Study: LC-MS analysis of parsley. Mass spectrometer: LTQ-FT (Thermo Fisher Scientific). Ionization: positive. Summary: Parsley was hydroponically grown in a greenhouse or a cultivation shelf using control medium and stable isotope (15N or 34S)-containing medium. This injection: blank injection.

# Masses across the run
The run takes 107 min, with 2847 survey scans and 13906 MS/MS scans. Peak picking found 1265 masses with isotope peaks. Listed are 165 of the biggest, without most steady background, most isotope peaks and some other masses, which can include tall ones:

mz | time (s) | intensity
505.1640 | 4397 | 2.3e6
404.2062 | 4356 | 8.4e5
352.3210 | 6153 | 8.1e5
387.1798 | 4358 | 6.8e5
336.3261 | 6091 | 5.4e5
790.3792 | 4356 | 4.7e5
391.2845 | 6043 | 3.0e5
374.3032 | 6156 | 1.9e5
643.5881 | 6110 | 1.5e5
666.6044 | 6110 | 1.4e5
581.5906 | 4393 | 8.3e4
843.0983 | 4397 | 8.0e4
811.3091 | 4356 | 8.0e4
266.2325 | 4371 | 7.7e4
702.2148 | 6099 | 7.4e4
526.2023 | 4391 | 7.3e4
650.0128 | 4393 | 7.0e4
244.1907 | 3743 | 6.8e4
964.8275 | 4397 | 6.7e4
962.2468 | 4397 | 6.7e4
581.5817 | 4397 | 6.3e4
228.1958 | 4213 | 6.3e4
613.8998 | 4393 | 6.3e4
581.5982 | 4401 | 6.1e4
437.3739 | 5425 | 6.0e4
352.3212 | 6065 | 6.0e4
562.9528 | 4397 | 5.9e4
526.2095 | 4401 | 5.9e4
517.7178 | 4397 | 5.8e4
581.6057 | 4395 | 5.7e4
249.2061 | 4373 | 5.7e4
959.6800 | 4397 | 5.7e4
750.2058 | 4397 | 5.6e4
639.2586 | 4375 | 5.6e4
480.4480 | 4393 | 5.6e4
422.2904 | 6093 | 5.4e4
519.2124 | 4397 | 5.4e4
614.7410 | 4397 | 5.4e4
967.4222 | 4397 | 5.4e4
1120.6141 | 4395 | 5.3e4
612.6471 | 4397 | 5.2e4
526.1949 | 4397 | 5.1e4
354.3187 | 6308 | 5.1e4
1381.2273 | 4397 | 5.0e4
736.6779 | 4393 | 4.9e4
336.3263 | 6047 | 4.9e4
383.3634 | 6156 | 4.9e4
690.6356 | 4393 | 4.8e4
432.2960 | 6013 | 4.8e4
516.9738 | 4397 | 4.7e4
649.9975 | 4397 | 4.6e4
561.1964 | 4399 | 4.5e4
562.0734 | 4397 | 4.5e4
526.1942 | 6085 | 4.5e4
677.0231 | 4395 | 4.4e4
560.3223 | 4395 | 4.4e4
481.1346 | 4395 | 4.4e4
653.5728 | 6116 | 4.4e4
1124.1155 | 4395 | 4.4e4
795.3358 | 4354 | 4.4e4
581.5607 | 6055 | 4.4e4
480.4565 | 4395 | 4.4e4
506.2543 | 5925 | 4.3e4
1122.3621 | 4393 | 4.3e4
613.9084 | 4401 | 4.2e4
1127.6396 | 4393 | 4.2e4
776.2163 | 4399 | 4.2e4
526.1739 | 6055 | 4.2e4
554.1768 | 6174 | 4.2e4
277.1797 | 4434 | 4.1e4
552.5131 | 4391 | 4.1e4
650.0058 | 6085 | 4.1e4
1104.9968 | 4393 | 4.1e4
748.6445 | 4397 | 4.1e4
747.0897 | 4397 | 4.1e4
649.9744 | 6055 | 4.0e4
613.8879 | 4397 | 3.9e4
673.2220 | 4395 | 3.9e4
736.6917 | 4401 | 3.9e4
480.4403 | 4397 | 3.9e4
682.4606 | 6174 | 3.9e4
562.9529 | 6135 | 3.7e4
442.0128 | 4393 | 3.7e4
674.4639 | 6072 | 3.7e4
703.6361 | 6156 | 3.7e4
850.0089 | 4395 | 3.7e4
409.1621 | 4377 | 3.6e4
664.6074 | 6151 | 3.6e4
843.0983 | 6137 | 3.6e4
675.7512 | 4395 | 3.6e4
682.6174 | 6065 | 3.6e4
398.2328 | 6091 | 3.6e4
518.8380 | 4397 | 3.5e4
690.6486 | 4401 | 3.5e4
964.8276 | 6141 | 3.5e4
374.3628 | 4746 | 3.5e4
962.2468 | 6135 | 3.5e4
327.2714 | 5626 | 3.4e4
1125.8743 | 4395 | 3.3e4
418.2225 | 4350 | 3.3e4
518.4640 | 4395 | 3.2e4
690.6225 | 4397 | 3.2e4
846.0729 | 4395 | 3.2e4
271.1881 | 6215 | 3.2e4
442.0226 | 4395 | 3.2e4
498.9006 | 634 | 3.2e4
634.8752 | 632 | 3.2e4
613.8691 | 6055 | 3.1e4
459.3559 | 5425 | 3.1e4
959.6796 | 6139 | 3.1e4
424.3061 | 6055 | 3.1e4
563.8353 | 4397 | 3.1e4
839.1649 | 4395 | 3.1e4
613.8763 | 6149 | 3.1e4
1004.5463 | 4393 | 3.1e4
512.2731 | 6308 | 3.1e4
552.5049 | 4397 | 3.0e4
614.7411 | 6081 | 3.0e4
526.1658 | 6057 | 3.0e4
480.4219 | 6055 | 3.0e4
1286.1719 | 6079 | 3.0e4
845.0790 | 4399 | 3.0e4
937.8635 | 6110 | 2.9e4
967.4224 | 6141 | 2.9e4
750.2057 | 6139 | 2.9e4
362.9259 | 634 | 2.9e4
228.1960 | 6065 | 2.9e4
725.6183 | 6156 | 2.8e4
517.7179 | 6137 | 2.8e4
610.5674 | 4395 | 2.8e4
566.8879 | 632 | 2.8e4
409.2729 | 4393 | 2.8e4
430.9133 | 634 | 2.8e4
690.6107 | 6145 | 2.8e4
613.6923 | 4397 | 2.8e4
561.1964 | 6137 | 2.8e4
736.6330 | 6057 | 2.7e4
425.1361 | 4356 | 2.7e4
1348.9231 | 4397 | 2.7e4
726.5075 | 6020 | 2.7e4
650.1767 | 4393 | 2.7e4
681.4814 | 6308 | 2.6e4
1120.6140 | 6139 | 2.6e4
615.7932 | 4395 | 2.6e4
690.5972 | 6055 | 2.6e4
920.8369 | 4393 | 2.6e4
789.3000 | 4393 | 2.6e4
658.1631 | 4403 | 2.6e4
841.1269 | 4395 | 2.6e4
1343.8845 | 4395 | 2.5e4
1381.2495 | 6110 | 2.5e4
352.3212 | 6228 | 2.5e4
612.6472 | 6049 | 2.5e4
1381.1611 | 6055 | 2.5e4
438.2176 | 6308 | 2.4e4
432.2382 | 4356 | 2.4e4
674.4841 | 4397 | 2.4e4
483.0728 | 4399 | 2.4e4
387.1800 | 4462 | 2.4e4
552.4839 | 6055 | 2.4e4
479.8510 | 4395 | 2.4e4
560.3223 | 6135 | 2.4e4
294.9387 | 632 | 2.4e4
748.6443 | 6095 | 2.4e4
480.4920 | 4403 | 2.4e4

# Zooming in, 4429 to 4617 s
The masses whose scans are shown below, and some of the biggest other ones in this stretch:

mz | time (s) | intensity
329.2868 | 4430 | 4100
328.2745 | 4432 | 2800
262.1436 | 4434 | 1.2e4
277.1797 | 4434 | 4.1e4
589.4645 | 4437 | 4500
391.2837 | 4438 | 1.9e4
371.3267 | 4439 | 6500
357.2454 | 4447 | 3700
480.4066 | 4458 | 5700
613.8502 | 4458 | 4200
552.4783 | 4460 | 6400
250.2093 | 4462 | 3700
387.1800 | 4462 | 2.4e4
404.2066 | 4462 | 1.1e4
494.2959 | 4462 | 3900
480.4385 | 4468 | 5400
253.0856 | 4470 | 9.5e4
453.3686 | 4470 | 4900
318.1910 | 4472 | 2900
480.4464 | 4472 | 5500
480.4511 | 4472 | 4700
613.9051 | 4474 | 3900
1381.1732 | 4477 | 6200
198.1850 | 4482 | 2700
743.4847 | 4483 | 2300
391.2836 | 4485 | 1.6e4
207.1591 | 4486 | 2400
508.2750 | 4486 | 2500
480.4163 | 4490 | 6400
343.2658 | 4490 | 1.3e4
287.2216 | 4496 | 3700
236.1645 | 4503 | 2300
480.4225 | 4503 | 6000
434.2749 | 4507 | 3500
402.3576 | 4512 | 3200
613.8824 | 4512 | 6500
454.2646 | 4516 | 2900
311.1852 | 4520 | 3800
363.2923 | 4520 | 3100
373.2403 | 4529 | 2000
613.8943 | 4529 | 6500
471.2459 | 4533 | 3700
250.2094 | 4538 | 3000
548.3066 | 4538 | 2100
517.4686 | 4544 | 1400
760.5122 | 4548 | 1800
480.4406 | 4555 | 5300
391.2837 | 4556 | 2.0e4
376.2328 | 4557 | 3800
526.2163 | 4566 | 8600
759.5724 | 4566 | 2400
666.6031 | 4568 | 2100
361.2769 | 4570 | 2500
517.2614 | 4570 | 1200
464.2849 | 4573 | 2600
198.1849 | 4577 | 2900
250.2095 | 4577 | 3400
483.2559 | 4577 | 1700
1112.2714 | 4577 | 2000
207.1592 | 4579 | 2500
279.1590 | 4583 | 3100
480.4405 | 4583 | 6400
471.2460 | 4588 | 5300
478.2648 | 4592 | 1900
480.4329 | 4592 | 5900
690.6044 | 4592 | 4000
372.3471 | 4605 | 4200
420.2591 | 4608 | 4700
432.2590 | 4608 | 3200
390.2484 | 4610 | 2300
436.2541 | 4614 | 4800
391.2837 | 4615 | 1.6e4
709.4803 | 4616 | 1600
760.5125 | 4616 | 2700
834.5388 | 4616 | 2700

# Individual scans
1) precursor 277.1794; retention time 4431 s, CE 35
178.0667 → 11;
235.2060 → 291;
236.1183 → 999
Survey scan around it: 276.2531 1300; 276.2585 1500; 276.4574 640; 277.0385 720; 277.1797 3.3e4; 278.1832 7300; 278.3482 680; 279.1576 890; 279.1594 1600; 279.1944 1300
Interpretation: Best ion formula, uncertain: C17H25O3+. A better scan would help confirm this. Much of the strong signal is not assigned to this ion.

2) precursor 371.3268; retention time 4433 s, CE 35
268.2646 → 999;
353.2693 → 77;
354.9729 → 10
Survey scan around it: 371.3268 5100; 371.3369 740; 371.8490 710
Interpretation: The ion is C21H43N2O3+.
Peak formulas, by exact mass:
268.2646 = C17H34NO+ (C4H9NO2 lost)

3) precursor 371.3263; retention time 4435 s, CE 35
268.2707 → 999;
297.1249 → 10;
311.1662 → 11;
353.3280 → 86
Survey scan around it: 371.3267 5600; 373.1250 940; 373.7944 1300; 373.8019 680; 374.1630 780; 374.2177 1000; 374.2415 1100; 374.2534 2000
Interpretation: The ion is C21H43N2O3+. A better scan would help confirm this.

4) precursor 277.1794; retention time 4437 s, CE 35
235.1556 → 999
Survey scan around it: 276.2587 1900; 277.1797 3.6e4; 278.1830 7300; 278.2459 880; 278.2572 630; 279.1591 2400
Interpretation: Best ion formula, uncertain: C17H25O3+. A better scan would help confirm this. Much of the strong signal is not assigned to this ion.

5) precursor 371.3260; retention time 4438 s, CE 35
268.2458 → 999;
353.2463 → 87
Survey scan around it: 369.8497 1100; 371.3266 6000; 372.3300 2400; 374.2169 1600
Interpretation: The ion is C21H43N2O3+. A better scan would help confirm this. Much of the strong signal is not assigned to this ion.

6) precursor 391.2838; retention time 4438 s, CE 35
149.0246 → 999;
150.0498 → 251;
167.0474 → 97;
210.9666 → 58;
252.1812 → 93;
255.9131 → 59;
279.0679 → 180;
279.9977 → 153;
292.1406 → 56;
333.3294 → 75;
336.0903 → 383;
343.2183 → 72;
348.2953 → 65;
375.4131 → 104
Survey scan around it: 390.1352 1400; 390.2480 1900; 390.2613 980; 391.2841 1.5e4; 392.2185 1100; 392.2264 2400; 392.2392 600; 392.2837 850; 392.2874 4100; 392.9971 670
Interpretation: Best ion formula, uncertain: C24H39O4+. Much of the strong signal is not assigned to this ion.

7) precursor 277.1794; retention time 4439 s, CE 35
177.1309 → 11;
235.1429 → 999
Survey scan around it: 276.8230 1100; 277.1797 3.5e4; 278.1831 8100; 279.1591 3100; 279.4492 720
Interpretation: Best ion formula, uncertain: C17H25O3+. A better scan would help confirm this. Much of the strong signal is not assigned to this ion.

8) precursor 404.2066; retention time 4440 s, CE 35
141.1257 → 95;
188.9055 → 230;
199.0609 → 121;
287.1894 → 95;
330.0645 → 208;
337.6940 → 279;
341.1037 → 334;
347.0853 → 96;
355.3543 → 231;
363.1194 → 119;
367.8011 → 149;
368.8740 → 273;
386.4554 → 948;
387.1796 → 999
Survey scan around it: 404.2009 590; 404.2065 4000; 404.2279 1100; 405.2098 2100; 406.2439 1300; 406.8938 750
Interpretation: Best ion formula, uncertain: C22H30NO6+. Much of the strong signal is not assigned to this ion.

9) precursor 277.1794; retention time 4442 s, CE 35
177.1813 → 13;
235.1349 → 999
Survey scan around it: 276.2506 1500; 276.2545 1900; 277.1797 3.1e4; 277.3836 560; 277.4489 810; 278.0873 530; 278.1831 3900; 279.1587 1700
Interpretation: Best ion formula, uncertain: C17H25O3+. A better scan would help confirm this.

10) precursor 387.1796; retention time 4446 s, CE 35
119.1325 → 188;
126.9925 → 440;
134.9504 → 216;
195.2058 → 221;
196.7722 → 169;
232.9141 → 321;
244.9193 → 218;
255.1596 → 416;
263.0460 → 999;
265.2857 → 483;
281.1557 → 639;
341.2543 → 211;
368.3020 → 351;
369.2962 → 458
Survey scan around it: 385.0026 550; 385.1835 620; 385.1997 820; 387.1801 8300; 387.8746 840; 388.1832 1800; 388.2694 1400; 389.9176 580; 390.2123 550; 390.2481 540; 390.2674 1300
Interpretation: Best ion formula, uncertain: C22H27O6+. Much of the strong signal is not assigned to this ion.

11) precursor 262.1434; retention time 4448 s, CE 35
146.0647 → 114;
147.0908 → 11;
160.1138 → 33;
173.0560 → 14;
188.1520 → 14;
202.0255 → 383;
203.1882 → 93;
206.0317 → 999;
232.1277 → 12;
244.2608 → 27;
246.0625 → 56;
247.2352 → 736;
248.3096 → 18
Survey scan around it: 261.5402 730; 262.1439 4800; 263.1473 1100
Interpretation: Best ion formula, uncertain: C15H20NO3+. A better scan would help confirm this. Much of the strong signal is not assigned to this ion.

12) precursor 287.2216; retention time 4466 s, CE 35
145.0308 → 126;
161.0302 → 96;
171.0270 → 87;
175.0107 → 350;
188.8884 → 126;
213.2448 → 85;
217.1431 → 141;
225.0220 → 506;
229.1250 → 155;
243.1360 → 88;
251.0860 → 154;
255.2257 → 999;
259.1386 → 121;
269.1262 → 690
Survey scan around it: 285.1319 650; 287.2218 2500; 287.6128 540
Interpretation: Best ion formula, uncertain: C16H31O4+. Much of the strong signal is not assigned to this ion.

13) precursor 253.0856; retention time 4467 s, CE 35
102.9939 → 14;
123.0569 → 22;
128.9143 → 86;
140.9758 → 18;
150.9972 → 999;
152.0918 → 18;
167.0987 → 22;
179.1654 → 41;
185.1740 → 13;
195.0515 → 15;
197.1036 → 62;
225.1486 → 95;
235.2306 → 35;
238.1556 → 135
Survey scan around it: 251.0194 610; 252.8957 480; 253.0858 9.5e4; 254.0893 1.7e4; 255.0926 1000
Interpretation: Best ion formula, uncertain: C16H13O3+. A better scan would help confirm this. Much of the strong signal is not assigned to this ion.

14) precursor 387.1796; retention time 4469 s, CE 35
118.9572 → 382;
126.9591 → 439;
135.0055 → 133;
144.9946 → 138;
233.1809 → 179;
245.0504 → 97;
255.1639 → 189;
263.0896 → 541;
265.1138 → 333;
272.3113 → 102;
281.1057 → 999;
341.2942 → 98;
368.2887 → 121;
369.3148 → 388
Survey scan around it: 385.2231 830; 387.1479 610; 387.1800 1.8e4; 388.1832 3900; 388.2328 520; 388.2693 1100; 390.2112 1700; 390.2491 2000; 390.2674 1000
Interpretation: Best ion formula, uncertain: C22H27O6+. This spectrum alone may not be enough to confirm it. Much of the strong signal is not assigned to this ion.

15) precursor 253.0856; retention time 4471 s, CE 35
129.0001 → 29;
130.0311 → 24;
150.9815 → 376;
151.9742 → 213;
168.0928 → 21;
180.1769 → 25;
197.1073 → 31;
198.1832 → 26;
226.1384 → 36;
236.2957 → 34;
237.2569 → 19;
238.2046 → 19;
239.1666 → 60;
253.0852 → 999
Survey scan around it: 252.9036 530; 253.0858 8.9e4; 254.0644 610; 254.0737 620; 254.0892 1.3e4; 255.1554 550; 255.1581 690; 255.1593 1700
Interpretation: Best ion formula, uncertain: C16H13O3+. A better scan would help confirm this.

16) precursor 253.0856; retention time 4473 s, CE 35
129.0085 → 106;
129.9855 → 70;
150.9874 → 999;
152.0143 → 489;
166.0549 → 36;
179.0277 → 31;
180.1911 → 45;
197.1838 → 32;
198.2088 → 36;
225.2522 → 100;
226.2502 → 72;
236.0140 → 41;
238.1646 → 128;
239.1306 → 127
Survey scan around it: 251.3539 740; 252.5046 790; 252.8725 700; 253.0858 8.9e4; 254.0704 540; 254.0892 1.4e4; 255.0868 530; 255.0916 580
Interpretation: Best ion formula, uncertain: C16H13O3+. A better scan would help confirm this.

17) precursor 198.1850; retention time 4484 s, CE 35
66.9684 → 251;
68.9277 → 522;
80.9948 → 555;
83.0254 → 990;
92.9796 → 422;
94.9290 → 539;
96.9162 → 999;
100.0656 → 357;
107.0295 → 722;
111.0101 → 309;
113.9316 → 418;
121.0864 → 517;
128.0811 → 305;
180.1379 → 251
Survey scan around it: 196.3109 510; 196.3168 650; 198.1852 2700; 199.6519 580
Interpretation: Best ion formula, uncertain: C12H24NO+. Much of the strong signal is not assigned to this ion.

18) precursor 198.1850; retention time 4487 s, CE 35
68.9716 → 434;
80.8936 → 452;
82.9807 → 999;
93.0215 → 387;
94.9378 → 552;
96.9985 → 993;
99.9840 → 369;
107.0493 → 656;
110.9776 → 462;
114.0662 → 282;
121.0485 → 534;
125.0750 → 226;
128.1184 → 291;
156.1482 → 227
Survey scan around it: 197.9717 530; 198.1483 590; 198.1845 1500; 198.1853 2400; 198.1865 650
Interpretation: No formula scored well. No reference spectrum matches. The spectrum may be mixed.

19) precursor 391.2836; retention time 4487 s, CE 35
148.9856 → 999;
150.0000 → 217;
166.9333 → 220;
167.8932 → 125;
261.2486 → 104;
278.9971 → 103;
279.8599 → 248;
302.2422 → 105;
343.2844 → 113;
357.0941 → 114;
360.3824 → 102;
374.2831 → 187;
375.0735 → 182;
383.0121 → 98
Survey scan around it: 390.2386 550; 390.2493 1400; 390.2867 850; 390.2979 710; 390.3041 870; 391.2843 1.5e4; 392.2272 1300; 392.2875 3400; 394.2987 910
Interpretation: Candidate ion formulas, none certain: C19H40ClN4O2+ 0.63. If right, neutral C19H39ClN4O2, [M+H]+. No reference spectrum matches.

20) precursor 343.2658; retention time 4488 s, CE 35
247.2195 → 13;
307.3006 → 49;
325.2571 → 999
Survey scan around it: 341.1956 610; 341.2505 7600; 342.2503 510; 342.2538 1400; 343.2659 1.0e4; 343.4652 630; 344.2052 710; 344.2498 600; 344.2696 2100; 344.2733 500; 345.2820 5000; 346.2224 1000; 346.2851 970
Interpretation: Best ion formula, uncertain: C20H39O2S+.
Peak formulas, by exact mass:
325.2571 = C20H37OS+ (H2O lost)

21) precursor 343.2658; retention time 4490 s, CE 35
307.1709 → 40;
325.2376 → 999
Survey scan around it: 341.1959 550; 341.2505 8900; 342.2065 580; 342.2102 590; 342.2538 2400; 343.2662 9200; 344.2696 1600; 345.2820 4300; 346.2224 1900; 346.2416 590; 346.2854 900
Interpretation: Best ion formula, uncertain: C20H39O2S+. A better scan would help confirm this. Much of the strong signal is not assigned to this ion.

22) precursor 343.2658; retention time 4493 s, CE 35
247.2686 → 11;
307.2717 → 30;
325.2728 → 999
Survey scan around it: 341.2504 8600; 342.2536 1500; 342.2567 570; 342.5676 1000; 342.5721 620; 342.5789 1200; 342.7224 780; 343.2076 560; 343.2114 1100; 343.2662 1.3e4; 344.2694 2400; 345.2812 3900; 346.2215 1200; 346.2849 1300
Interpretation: Best ion formula, uncertain: C20H39O2S+. A better scan would help confirm this. Much of the strong signal is not assigned to this ion.

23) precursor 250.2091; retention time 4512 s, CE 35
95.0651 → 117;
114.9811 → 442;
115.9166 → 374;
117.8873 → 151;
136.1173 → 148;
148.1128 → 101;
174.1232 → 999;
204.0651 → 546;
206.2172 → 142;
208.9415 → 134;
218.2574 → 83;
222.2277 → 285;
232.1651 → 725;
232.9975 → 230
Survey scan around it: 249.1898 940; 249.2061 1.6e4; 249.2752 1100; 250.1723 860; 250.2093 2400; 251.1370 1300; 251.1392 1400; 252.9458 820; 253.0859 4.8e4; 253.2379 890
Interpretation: No formula scored well. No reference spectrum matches.

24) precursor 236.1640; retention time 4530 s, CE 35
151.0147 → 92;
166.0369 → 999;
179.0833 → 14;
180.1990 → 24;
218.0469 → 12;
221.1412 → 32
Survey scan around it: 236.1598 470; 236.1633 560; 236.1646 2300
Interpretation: Best ion formula, uncertain: C14H22NO2+. Much of the strong signal is not assigned to this ion.

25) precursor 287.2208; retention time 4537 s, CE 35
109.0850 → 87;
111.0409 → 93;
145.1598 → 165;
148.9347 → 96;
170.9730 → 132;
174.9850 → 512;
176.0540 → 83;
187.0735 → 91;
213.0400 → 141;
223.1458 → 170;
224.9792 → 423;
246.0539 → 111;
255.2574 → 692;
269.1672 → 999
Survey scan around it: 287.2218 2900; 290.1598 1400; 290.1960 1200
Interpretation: Best ion formula, uncertain: C16H31O4+. A better scan would help confirm this. Much of the strong signal is not assigned to this ion.

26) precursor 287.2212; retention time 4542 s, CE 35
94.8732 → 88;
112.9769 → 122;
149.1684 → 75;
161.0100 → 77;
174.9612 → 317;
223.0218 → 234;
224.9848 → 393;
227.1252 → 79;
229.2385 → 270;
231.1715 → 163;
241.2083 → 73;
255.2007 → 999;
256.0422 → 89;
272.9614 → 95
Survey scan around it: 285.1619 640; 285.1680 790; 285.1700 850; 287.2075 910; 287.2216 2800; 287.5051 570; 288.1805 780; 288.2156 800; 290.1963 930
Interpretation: Best ion formula, uncertain: C16H31O4+. A better scan would help confirm this. Much of the strong signal is not assigned to this ion.

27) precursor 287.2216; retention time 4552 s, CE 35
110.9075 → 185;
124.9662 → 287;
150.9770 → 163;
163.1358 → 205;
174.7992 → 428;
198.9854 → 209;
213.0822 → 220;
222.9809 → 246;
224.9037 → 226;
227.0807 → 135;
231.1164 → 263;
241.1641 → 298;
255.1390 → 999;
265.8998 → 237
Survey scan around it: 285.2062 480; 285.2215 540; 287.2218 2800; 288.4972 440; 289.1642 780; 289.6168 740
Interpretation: Best ion formula, uncertain: C16H31O4+. A better scan would help confirm this. Much of the strong signal is not assigned to this ion.

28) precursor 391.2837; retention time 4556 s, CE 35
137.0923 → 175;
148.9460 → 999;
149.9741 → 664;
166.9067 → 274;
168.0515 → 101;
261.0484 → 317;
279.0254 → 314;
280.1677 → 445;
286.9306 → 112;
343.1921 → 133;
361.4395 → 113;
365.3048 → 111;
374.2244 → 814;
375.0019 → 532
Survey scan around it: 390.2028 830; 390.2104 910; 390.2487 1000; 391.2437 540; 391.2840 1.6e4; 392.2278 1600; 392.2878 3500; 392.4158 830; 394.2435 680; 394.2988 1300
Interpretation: Best ion formula, uncertain: C24H39O4+. Much of the strong signal is not assigned to this ion.

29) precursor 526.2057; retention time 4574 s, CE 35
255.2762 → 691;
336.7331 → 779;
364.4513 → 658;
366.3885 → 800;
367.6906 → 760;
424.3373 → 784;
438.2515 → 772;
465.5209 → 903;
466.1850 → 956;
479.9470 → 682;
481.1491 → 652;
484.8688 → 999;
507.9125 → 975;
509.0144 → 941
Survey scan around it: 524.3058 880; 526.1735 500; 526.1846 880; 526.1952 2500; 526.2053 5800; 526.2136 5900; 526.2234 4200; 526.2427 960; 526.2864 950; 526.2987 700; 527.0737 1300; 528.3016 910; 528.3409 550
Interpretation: Neutral losses: C2H7N to 481.1491, C2H4O2 to 466.1850. No formula scored well. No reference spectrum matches. The spectrum may be mixed.

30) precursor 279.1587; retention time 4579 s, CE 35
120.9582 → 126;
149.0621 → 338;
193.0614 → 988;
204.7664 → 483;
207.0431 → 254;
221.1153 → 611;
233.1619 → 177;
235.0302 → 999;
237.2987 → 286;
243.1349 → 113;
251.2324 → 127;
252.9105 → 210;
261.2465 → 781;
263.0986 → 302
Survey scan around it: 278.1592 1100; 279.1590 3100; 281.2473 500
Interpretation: Best ion formula, uncertain: C16H23O4+. This spectrum alone may not be enough to confirm it. Much of the strong signal is not assigned to this ion.

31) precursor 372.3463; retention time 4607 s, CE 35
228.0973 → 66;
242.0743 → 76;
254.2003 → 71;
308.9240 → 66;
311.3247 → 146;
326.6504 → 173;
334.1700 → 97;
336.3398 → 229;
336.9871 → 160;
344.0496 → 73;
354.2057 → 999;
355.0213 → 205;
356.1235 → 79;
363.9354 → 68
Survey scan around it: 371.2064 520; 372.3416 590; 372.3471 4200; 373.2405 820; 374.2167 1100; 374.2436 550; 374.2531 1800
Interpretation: Best ion formula, uncertain: C22H46NO3+. A better scan would help confirm this. Much of the strong signal is not assigned to this ion.

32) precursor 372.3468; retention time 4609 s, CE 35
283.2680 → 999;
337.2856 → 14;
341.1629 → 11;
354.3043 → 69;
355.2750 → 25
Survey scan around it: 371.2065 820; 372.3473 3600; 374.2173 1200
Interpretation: Best ion formula, uncertain: C22H46NO3+. Much of the strong signal is not assigned to this ion.

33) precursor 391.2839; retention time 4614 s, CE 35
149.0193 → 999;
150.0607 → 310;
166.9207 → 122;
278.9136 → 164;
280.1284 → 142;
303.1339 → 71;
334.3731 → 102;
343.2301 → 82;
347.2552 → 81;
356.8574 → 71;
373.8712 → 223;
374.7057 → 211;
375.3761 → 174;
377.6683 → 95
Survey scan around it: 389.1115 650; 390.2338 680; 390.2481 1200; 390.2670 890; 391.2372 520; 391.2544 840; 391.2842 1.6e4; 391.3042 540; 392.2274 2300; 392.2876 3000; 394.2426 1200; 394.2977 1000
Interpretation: Best ion formula, uncertain: C24H39O4+. Much of the strong signal is not assigned to this ion.

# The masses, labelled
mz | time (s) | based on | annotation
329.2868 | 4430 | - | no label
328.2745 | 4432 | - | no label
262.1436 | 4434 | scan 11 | tentatively C15H20NO3+ (the spectrum may be mixed)
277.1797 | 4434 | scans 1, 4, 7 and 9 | tentatively C17H25O3+ (the spectrum may be mixed)
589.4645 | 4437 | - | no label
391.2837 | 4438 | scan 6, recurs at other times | tentatively C24H39O4+ (the spectrum may be mixed) (perhaps background, or a peak's tail)
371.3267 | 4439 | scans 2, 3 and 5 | C21H43N2O3+
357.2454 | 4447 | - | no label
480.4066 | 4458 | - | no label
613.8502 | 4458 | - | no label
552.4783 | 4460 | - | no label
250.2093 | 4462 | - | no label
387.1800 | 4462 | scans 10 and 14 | tentatively C22H27O6+ (the spectrum may be mixed)
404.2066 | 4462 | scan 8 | tentatively C22H30NO6+ (the spectrum may be mixed)
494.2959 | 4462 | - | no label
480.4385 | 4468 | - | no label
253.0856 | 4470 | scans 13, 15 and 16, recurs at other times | tentatively C16H13O3+ (the spectrum may be mixed) (perhaps background, or a peak's tail)
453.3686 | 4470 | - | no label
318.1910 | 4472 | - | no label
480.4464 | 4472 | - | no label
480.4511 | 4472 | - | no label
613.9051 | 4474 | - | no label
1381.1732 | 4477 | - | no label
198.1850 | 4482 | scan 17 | tentatively C12H24NO+ (the spectrum may be mixed)
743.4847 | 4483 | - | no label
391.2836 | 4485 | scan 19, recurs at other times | no label (perhaps background, or a peak's tail)
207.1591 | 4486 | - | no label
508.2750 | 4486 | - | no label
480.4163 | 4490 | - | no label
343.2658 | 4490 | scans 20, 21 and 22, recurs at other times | tentatively C20H39O2S+ (perhaps background, or a peak's tail)
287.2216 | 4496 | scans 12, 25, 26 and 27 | tentatively C16H31O4+ (the spectrum may be mixed)
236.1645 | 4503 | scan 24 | tentatively C14H22NO2+ (the spectrum may be mixed)
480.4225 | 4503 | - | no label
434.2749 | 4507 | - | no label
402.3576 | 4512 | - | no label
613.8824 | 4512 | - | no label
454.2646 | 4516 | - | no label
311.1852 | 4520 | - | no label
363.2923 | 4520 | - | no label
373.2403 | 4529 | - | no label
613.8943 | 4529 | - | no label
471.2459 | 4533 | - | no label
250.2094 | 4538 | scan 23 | no label
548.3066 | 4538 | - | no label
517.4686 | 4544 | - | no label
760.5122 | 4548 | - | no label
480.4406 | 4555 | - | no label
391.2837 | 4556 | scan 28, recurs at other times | tentatively C24H39O4+ (the spectrum may be mixed) (perhaps background, or a peak's tail)
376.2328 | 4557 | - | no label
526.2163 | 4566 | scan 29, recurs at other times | no label (perhaps background, or a peak's tail)
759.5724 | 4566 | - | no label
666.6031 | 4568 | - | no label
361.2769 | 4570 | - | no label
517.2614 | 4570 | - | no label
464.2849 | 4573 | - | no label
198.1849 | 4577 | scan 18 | no label
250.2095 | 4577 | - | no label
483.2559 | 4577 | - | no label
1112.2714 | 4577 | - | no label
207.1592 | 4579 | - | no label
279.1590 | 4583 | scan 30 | tentatively C16H23O4+ (the spectrum may be mixed)
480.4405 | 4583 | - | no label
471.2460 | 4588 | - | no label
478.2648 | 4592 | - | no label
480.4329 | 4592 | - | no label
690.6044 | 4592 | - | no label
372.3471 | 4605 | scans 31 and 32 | tentatively C22H46NO3+ (the spectrum may be mixed)
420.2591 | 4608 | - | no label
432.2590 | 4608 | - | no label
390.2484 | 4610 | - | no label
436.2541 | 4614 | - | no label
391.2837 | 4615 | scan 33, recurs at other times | tentatively C24H39O4+ (the spectrum may be mixed) (perhaps background, or a peak's tail)
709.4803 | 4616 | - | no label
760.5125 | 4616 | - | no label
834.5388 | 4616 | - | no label